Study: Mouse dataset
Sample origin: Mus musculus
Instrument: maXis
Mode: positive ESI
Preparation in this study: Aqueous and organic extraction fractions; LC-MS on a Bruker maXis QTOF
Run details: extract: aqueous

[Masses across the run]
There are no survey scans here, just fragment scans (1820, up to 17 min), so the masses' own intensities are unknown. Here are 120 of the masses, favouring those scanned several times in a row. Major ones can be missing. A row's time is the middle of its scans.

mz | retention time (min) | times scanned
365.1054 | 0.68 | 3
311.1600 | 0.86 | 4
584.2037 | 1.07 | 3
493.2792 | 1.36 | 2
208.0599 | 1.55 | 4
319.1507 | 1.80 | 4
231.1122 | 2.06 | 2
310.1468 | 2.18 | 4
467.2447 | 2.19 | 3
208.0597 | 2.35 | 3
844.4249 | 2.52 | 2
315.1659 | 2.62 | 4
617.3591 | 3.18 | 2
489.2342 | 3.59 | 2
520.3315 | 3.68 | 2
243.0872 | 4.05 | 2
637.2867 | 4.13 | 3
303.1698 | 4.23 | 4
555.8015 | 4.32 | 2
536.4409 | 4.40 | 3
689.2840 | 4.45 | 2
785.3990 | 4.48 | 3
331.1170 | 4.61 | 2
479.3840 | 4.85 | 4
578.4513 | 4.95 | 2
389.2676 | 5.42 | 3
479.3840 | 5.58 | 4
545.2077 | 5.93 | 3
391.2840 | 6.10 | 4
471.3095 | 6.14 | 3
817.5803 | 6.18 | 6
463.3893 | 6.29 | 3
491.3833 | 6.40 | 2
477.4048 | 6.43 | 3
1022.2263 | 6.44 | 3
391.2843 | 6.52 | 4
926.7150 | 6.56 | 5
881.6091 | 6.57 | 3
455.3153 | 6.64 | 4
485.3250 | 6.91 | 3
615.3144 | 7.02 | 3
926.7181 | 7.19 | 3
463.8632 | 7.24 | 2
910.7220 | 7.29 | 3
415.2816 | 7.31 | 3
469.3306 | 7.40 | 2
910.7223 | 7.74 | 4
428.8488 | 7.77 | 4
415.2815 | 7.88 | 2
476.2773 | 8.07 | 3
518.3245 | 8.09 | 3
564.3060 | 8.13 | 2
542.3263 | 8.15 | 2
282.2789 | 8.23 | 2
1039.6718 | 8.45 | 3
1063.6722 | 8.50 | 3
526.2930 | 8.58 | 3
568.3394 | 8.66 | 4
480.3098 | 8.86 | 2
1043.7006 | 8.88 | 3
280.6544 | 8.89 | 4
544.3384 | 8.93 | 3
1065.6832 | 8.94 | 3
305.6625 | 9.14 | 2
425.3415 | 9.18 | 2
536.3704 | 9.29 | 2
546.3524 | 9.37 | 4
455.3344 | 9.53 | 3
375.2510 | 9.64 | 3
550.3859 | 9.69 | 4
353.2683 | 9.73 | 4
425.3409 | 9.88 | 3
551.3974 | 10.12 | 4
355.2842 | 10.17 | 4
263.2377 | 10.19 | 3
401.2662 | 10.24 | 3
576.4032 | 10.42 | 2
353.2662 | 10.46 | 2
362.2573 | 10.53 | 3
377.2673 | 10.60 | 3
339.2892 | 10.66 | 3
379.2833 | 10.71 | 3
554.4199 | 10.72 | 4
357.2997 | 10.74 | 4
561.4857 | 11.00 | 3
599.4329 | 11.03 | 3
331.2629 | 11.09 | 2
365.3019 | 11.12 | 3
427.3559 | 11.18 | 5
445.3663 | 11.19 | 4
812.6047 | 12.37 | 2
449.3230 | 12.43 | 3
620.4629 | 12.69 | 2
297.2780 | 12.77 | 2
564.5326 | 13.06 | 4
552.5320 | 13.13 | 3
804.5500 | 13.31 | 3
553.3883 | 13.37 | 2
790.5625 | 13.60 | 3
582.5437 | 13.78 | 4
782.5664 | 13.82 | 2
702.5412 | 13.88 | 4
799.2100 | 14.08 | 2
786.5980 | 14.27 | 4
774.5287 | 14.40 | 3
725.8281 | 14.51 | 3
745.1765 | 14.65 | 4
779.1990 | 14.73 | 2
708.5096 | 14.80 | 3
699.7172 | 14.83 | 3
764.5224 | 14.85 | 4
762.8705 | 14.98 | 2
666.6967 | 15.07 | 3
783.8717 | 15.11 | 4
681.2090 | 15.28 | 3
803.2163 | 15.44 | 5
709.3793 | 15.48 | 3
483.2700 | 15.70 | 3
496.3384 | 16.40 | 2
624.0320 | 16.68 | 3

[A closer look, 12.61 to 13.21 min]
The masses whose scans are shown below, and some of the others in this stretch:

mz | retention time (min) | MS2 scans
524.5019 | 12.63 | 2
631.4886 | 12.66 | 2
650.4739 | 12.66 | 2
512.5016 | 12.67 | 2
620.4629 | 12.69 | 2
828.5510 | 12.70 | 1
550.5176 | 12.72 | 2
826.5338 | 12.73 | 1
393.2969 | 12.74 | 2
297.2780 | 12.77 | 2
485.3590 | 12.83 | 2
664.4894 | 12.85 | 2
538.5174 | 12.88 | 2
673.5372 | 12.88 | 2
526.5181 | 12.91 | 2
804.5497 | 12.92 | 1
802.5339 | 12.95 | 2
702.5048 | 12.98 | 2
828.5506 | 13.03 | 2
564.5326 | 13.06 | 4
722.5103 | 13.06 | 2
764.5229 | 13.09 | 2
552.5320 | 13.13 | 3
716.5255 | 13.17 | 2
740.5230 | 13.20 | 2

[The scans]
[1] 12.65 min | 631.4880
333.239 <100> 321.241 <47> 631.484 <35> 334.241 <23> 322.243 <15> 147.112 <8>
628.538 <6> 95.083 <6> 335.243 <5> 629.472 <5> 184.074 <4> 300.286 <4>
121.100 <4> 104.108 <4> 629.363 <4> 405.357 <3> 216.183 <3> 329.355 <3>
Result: C37H68NaO6+; most likely C37H68O6 as [M+Na]+. No structure assigned. (p = 0.85). Class: Fatty Acyls.
Peak formulas, by exact mass: m/z 121.100 C9H13+ | m/z 321.241 C20H33O3+ | m/z 631.484 C37H68NaO6+ (precursor)
Candidates for C37H68O6 [M+Na]+, with the chance of each: CCCCCCC(O)CC=CCCCCCCCC(=O)OCOC(=O)CCCCCCCC=CCC(O)CCCCCC 0.35 | CCCCCC=CCC(O)CCCCCCCCC(=O)OCOC(=O)CCCCCCCCC(O)CC=CCCCCC 0.06 | none of these 0.59

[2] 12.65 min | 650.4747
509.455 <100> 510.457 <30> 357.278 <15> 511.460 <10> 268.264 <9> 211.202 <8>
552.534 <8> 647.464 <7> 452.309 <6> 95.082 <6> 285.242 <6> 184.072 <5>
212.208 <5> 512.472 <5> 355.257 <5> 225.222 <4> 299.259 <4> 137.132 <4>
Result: The ion is C34H69NO8P+. (p = 1.00). Class: Glycerophospholipids.
Peak formulas, by exact mass: m/z 184.072 C5H15NO4P+ | m/z 225.222 C15H29O+ | m/z 285.242 C17H33O3+ | m/z 355.257 C17H40O5P+ | m/z 357.278 C24H37O2+ | m/z 509.455 C32H61O4+ (loss of C2H8NO4P)

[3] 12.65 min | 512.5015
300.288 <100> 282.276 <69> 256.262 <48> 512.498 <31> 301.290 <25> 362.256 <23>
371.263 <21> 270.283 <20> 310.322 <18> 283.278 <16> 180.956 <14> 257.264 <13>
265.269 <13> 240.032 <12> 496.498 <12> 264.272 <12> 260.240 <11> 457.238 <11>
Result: Best ion formula, uncertain: C32H66NO3+. Much of the strong signal is not assigned to this ion.

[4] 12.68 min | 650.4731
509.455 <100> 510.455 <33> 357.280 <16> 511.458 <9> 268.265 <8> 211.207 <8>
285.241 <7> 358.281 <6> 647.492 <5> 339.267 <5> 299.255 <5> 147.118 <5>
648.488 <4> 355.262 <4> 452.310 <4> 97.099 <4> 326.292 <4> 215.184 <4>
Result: phosphatidylethanolamine; PE 29:0; C34H68NO8P; [M+H]+.
Peak formulas, by exact mass: m/z 285.241 C17H33O3+ | m/z 299.255 C18H35O3+ | m/z 339.267 C24H35O+ | m/z 509.455 C32H61O4+ (loss of C2H8NO4P)

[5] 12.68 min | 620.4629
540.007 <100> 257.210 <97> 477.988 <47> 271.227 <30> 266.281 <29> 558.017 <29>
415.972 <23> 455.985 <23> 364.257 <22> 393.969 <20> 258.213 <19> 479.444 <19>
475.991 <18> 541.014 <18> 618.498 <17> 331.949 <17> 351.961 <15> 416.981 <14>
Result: The ion is C33H67NO7P+. Much of the strong signal is not assigned to this ion.

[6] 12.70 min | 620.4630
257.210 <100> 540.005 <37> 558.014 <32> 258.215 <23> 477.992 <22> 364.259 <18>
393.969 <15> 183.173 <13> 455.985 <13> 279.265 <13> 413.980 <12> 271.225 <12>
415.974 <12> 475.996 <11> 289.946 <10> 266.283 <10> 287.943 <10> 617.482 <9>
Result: C33H67NO7P+; most likely C33H66NO7P as [M+H]+. No structure assigned. Much of the strong signal is not assigned to this ion.

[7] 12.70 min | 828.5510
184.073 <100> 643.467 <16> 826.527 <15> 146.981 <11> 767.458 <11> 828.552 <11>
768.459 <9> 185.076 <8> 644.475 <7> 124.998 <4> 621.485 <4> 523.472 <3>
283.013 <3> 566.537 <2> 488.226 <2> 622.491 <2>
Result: Lipid PC 40:9 (C48H78NO8P, [M+H]+); chains and positions are not fixed. (p = 0.95).
Peak formulas, by exact mass: m/z 184.073 C5H15NO4P+ | m/z 828.552 C48H79NO8P+ (precursor)

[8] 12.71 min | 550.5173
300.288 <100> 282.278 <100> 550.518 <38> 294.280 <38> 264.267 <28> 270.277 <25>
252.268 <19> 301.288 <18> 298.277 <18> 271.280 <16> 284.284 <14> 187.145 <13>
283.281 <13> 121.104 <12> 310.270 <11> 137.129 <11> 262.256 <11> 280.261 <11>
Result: Best ion formula, uncertain: C35H68NO3+. (p = 0.76).
Peak formulas, by exact mass: m/z 252.268 C17H34N+ | m/z 264.267 C18H34N+ | m/z 270.277 C17H36NO+ | m/z 280.261 C18H34NO+ | m/z 282.278 C18H36NO+ | m/z 300.288 C18H38NO2+ | m/z 301.288 C22H37+ | m/z 550.518 C35H68NO3+ (precursor)

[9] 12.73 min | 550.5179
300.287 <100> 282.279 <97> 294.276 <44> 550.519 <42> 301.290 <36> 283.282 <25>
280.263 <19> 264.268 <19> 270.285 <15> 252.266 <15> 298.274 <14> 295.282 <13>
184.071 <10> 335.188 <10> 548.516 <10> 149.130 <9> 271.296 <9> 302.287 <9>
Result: Best ion formula, uncertain: C35H68NO3+. (p = 0.77).
Peak formulas, by exact mass: m/z 252.266 C17H34N+ | m/z 264.268 C18H34N+ | m/z 280.263 C18H34NO+ | m/z 282.279 C18H36NO+ | m/z 294.276 C19H36NO+ | m/z 298.274 C18H36NO2+ | m/z 300.287 C18H38NO2+

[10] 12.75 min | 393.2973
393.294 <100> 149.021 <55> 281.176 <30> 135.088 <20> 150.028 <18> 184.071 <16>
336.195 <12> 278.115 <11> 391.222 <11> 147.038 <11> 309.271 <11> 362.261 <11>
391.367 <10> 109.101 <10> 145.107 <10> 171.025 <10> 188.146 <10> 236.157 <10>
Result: Best ion formula, uncertain: C22H42NaO4+. This spectrum alone may not be enough to confirm it.

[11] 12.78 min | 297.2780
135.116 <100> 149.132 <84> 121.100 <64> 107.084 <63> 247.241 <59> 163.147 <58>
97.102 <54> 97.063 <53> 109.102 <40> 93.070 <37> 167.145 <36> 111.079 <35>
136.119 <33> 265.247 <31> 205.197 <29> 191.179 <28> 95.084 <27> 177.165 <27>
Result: Candidate ion formulas, none certain: C19H37O2+ 0.75. The first would be C19H36O2 as [M+H]+. Under C19H37O2+: assigned product ions: 247.241 C18H31+, 163.147 C12H19+, 149.132 C11H17+, 135.116 C10H15+, 121.100 C9H13+, 111.079 C7H11O+, 109.102 C8H13+, 107.084 C8H11+, 93.070 C7H9+.

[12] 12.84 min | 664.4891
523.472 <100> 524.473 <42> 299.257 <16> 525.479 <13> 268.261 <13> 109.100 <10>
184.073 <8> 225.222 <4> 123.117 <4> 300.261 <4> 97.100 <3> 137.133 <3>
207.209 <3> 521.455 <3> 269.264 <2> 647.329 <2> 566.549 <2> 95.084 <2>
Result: The ion is C35H71NO8P+. (p = 1.00). Class: Glycerophospholipids.
Peak formulas, by exact mass: m/z 109.100 C8H13+ | m/z 123.117 C9H15+ | m/z 184.073 C5H15NO4P+ | m/z 299.257 C18H35O3+ | m/z 523.472 C33H63O4+ (loss of C2H8NO4P)

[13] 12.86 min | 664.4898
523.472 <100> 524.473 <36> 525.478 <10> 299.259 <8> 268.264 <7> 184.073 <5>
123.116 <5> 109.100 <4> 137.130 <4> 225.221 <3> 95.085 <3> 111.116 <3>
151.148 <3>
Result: The ion is C35H71NO8P+. (p = 1.00). Class: Glycerophospholipids.
Peak formulas, by exact mass: m/z 109.100 C8H13+ | m/z 123.116 C9H15+ | m/z 184.073 C5H15NO4P+ | m/z 268.264 C17H34NO+ | m/z 523.472 C33H63O4+ (loss of C2H8NO4P)

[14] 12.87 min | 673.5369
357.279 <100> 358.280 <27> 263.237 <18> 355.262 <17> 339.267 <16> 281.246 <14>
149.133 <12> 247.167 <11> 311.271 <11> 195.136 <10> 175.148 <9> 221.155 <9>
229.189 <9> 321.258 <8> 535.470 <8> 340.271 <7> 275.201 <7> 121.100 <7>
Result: Likely CCCCCCCCC=CCCCCCCCC(=O)OC1CCC2(C)C(C1)CC(O)C1C2CC(O)C2(C)C(C(C)CCC(=O)O)CCC12 or a close isomer (C42H72O6, [M+H]+). (p = 0.74). Class: Steroids and steroid derivatives.
Peak formulas, by exact mass: m/z 175.148 C13H19+ | m/z 195.136 C12H19O2+ | m/z 263.237 C18H31O+ | m/z 275.201 C18H27O2+ | m/z 281.246 C18H33O2+ | m/z 311.271 C23H35+ | m/z 321.258 C24H33+ | m/z 339.267 C24H35O+ | m/z 355.262 C24H35O2+ | m/z 357.279 C24H37O2+ | m/z 535.470 C34H63O4+ (loss of C8H10O2)

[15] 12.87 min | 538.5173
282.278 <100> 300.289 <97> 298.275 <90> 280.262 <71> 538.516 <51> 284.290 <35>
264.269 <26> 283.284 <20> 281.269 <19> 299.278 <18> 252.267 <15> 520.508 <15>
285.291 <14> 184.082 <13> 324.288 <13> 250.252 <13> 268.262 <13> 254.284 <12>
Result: Best ion formula, uncertain: C34H68NO3+. (p = 0.85).
Peak formulas, by exact mass: m/z 250.252 C17H32N+ | m/z 252.267 C17H34N+ | m/z 254.284 C17H36N+ | m/z 264.269 C18H34N+ | m/z 268.262 C17H34NO+ | m/z 280.262 C18H34NO+ | m/z 282.278 C18H36NO+ | m/z 298.275 C18H36NO2+ | m/z 300.289 C18H38NO2+ | m/z 324.288 C20H38NO2+ | m/z 520.508 C34H66NO2+ (loss of H2O) | m/z 538.516 C34H68NO3+ (precursor)

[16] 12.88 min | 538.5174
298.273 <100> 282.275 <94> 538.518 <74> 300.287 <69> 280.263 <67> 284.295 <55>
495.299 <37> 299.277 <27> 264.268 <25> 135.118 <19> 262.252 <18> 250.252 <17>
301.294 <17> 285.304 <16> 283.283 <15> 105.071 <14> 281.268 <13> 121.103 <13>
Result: Best ion formula, uncertain: C34H68NO3+.

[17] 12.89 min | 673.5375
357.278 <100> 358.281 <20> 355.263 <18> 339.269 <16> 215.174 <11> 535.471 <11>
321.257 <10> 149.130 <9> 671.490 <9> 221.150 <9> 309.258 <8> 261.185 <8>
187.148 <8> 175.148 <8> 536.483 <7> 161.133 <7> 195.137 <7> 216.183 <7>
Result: Best ion formula, uncertain: C42H73O6+. (p = 0.55).
Peak formulas, by exact mass: m/z 175.148 C13H19+ | m/z 187.148 C14H19+ | m/z 195.137 C12H19O2+ | m/z 261.185 C17H25O2+ | m/z 309.258 C23H33+ | m/z 321.257 C24H33+ | m/z 339.269 C24H35O+ | m/z 355.263 C24H35O2+ | m/z 357.278 C24H37O2+ | m/z 535.471 C34H63O4+ (loss of C8H10O2)
Candidates for C42H72O6 [M+H]+, with the chance of each: CCCCCCC(O)CC=CCCCCCCCC(=O)OC1CCC2(C)C(CCC3C2CC(O)C2(C)C(C(C)CCC(=O)O)CCC32)C1 (in silico) 0.07 | CCCCCCC(O)CC=CCCCCCCCC(=O)OC1CCC2(C)C(C1)CC(O)C1C2CCC2(C)C(C(C)CCC(=O)O)CCC12 (in silico) 0.04 | none of these 0.89

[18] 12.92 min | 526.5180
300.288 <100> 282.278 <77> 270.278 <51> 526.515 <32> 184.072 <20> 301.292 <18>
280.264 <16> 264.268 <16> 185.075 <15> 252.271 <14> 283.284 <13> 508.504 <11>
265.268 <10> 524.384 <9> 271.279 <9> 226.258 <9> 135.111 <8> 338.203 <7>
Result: The ion is C33H68NO3+. (p = 0.93).
Peak formulas, by exact mass: m/z 264.268 C18H34N+ | m/z 270.278 C17H36NO+ | m/z 282.278 C18H36NO+ | m/z 300.288 C18H38NO2+ | m/z 508.504 C33H66NO2+ (loss of H2O) | m/z 526.515 C33H68NO3+ (precursor)

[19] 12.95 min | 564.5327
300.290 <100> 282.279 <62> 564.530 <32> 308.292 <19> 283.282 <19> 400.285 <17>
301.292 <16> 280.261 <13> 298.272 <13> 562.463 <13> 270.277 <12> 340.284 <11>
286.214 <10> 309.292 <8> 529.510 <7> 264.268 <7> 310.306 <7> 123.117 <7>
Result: Best ion formula, uncertain: C36H70NO3+. (p = 0.86).
Peak formulas, by exact mass: m/z 123.117 C9H15+ | m/z 264.268 C18H34N+ | m/z 270.277 C17H36NO+ | m/z 282.279 C18H36NO+ | m/z 298.272 C18H36NO2+ | m/z 300.290 C18H38NO2+ | m/z 308.292 C20H38NO+ | m/z 340.284 C20H38NO3+ | m/z 564.530 C36H70NO3+ (precursor)

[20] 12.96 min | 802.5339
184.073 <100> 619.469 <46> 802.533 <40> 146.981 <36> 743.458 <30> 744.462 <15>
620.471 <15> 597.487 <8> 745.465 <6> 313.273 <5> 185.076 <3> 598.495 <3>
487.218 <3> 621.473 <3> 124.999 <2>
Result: The ion is C44H78NNaO8P+. (p = 0.94). Class: Glycerophospholipids.
Peak formulas, by exact mass: m/z 146.981 C2H5NaO4P+ | m/z 313.273 C19H37O3+ | m/z 597.487 C39H65O4+ | m/z 743.458 C41H69NaO8P+ (loss of C3H9N) | m/z 802.533 C44H78NNaO8P+ (precursor)

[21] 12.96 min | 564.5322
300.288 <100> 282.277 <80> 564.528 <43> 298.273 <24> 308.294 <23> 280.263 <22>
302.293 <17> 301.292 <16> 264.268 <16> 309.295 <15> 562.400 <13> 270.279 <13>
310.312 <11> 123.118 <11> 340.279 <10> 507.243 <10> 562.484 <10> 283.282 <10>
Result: Tentatively the lipid Cer 36:2;O2 (C36H69NO3, [M+H]+). (p = 0.59).
Peak formulas, by exact mass: m/z 264.268 C18H34N+ | m/z 270.279 C17H36NO+ | m/z 280.263 C18H34NO+ | m/z 282.277 C18H36NO+ | m/z 298.273 C18H36NO2+ | m/z 300.288 C18H38NO2+ | m/z 308.294 C20H38NO+ | m/z 564.528 C36H70NO3+ (precursor)

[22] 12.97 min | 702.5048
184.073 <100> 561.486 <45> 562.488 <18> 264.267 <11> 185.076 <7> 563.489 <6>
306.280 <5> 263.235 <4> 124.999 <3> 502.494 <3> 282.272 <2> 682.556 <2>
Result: The ion is C38H73NO8P+. (p = 0.97). Class: Glycerophospholipids.
Peak formulas, by exact mass: m/z 184.073 C5H15NO4P+ | m/z 263.235 C18H31O+ | m/z 264.267 C18H34N+ | m/z 561.486 C36H65O4+ (loss of C2H8NO4P)

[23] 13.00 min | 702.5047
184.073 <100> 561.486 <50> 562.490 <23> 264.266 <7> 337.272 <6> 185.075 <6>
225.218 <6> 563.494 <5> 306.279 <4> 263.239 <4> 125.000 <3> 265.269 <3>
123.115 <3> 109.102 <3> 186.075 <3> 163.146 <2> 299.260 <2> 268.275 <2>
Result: The ion is C38H73NO8P+. (p = 0.97). Class: Glycerophospholipids.
Peak formulas, by exact mass: m/z 184.073 C5H15NO4P+ | m/z 306.279 C20H36NO+ | m/z 337.272 C21H37O3+ | m/z 561.486 C36H65O4+ (loss of C2H8NO4P)

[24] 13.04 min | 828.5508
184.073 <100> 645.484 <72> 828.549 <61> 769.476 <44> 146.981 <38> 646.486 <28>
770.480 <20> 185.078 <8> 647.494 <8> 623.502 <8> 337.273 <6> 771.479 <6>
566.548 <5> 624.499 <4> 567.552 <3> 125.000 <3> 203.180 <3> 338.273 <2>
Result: Best ion formula, uncertain: C46H80NNaO8P+. (p = 0.89). Class: Glycerophospholipids.
Peak formulas, by exact mass: m/z 146.981 C2H5NaO4P+ | m/z 337.273 C21H37O3+ | m/z 566.548 C36H72NO3+ | m/z 769.476 C43H71NaO8P+ (loss of C3H9N) | m/z 828.549 C46H80NNaO8P+ (precursor)

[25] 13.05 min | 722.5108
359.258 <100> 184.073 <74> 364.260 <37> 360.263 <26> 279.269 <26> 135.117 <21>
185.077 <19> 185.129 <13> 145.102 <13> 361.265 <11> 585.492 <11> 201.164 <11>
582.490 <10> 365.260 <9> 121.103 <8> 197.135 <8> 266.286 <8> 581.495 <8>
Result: The ion is C41H73NO7P+. (p = 1.00). Class: Glycerophospholipids.
Peak formulas, by exact mass: m/z 135.117 C10H15+ | m/z 184.073 C5H15NO4P+ | m/z 201.164 C15H21+ | m/z 279.269 C19H35O+ | m/z 359.258 C23H35O3+

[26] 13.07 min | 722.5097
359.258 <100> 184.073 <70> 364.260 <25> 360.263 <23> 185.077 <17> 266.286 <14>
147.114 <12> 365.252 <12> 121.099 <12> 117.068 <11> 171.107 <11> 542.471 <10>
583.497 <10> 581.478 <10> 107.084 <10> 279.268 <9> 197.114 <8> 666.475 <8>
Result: The ion is C41H73NO7P+. (p = 1.00). Class: Glycerophospholipids.
Peak formulas, by exact mass: m/z 107.084 C8H11+ | m/z 184.073 C5H15NO4P+ | m/z 279.268 C19H35O+ | m/z 359.258 C23H35O3+ | m/z 364.260 C18H39NO4P+ | m/z 542.471 C39H60N+

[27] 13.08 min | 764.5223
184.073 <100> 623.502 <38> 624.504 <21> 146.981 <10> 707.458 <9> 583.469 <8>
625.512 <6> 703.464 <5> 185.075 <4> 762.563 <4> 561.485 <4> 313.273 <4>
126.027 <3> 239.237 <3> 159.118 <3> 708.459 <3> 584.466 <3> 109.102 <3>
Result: The ion is C43H75NO8P+. (p = 0.99). Class: Glycerophospholipids.
Peak formulas, by exact mass: m/z 184.073 C5H15NO4P+ | m/z 623.502 C41H67O4+ (loss of C2H8NO4P) | m/z 703.464 C41H68O7P+ (loss of C2H7NO) | m/z 707.458 C40H68O8P+ (loss of C3H7N)

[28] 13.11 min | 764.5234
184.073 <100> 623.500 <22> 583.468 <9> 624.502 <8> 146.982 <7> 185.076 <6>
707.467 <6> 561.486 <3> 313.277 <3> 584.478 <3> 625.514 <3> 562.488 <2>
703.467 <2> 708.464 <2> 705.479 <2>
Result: The ion is C43H75NO8P+. (p = 0.99). Class: Glycerophospholipids.
Peak formulas, by exact mass: m/z 184.073 C5H15NO4P+ | m/z 623.500 C41H67O4+ (loss of C2H8NO4P)

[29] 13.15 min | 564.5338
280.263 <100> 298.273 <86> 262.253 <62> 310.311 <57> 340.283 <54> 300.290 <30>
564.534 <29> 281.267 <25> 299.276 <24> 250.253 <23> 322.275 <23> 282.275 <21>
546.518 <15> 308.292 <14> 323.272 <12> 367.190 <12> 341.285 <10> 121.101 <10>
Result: C36H70NO3+; most likely C36H69NO3 as [M+H]+. No structure assigned. (p = 0.92).
Peak formulas, by exact mass: m/z 121.101 C9H13+ | m/z 250.253 C17H32N+ | m/z 262.253 C18H32N+ | m/z 280.263 C18H34NO+ | m/z 298.273 C18H36NO2+ | m/z 300.290 C18H38NO2+ | m/z 308.292 C20H38NO+ | m/z 310.311 C20H40NO+ | m/z 340.283 C20H38NO3+ | m/z 564.534 C36H70NO3+ (precursor)

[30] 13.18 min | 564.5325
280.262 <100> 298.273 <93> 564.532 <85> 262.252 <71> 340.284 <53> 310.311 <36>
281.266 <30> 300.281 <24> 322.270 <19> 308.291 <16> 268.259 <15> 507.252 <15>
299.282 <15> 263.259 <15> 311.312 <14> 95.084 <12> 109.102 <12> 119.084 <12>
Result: C36H70NO3+; most likely C36H69NO3 as [M+H]+. No structure assigned. (p = 0.82).
Peak formulas, by exact mass: m/z 95.084 C7H11+ | m/z 262.252 C18H32N+ | m/z 280.262 C18H34NO+ | m/z 298.273 C18H36NO2+ | m/z 300.281 C22H36+• | m/z 310.311 C20H40NO+ | m/z 340.284 C20H38NO3+ | m/z 564.532 C36H70NO3+ (precursor)

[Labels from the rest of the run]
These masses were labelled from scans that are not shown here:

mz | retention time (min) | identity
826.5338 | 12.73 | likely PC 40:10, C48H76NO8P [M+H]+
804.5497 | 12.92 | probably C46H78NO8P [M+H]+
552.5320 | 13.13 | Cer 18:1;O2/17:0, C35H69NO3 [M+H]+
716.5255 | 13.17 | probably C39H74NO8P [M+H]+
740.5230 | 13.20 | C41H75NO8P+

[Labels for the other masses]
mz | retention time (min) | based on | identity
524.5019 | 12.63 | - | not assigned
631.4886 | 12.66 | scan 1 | probably C37H68O6 [M+Na]+
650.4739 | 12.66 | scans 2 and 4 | PE 29:0, C34H68NO8P [M+H]+
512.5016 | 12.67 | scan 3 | tentatively C32H66NO3+ (the spectrum may be mixed)
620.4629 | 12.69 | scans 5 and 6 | probably C33H66NO7P [M+H]+ (the spectrum may be mixed)
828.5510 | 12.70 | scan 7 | PC 40:9, C48H78NO8P [M+H]+
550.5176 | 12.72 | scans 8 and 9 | tentatively C35H68NO3+
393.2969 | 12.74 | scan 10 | tentatively C22H42NaO4+
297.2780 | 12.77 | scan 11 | not assigned
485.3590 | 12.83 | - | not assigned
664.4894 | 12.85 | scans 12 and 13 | C35H71NO8P+
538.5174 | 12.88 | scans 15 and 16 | tentatively C34H68NO3+
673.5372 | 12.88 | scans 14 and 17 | likely CCCCCCCCC=CCCCCCCCC(=O)OC1CCC2(C)C(C1)CC(O)C1C2CC(O)C2(C)C(C(C)CCC(=O)O)CCC12 or an isomer, C42H72O6 [M+H]+
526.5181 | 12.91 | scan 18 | C33H68NO3+
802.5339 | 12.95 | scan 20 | C44H78NNaO8P+
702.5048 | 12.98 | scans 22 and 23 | C38H73NO8P+
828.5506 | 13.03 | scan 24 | tentatively C46H80NNaO8P+
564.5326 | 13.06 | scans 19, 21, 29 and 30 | tentatively Cer 36:2;O2, C36H69NO3 [M+H]+
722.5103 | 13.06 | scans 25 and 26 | C41H73NO7P+
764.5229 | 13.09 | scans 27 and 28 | C43H75NO8P+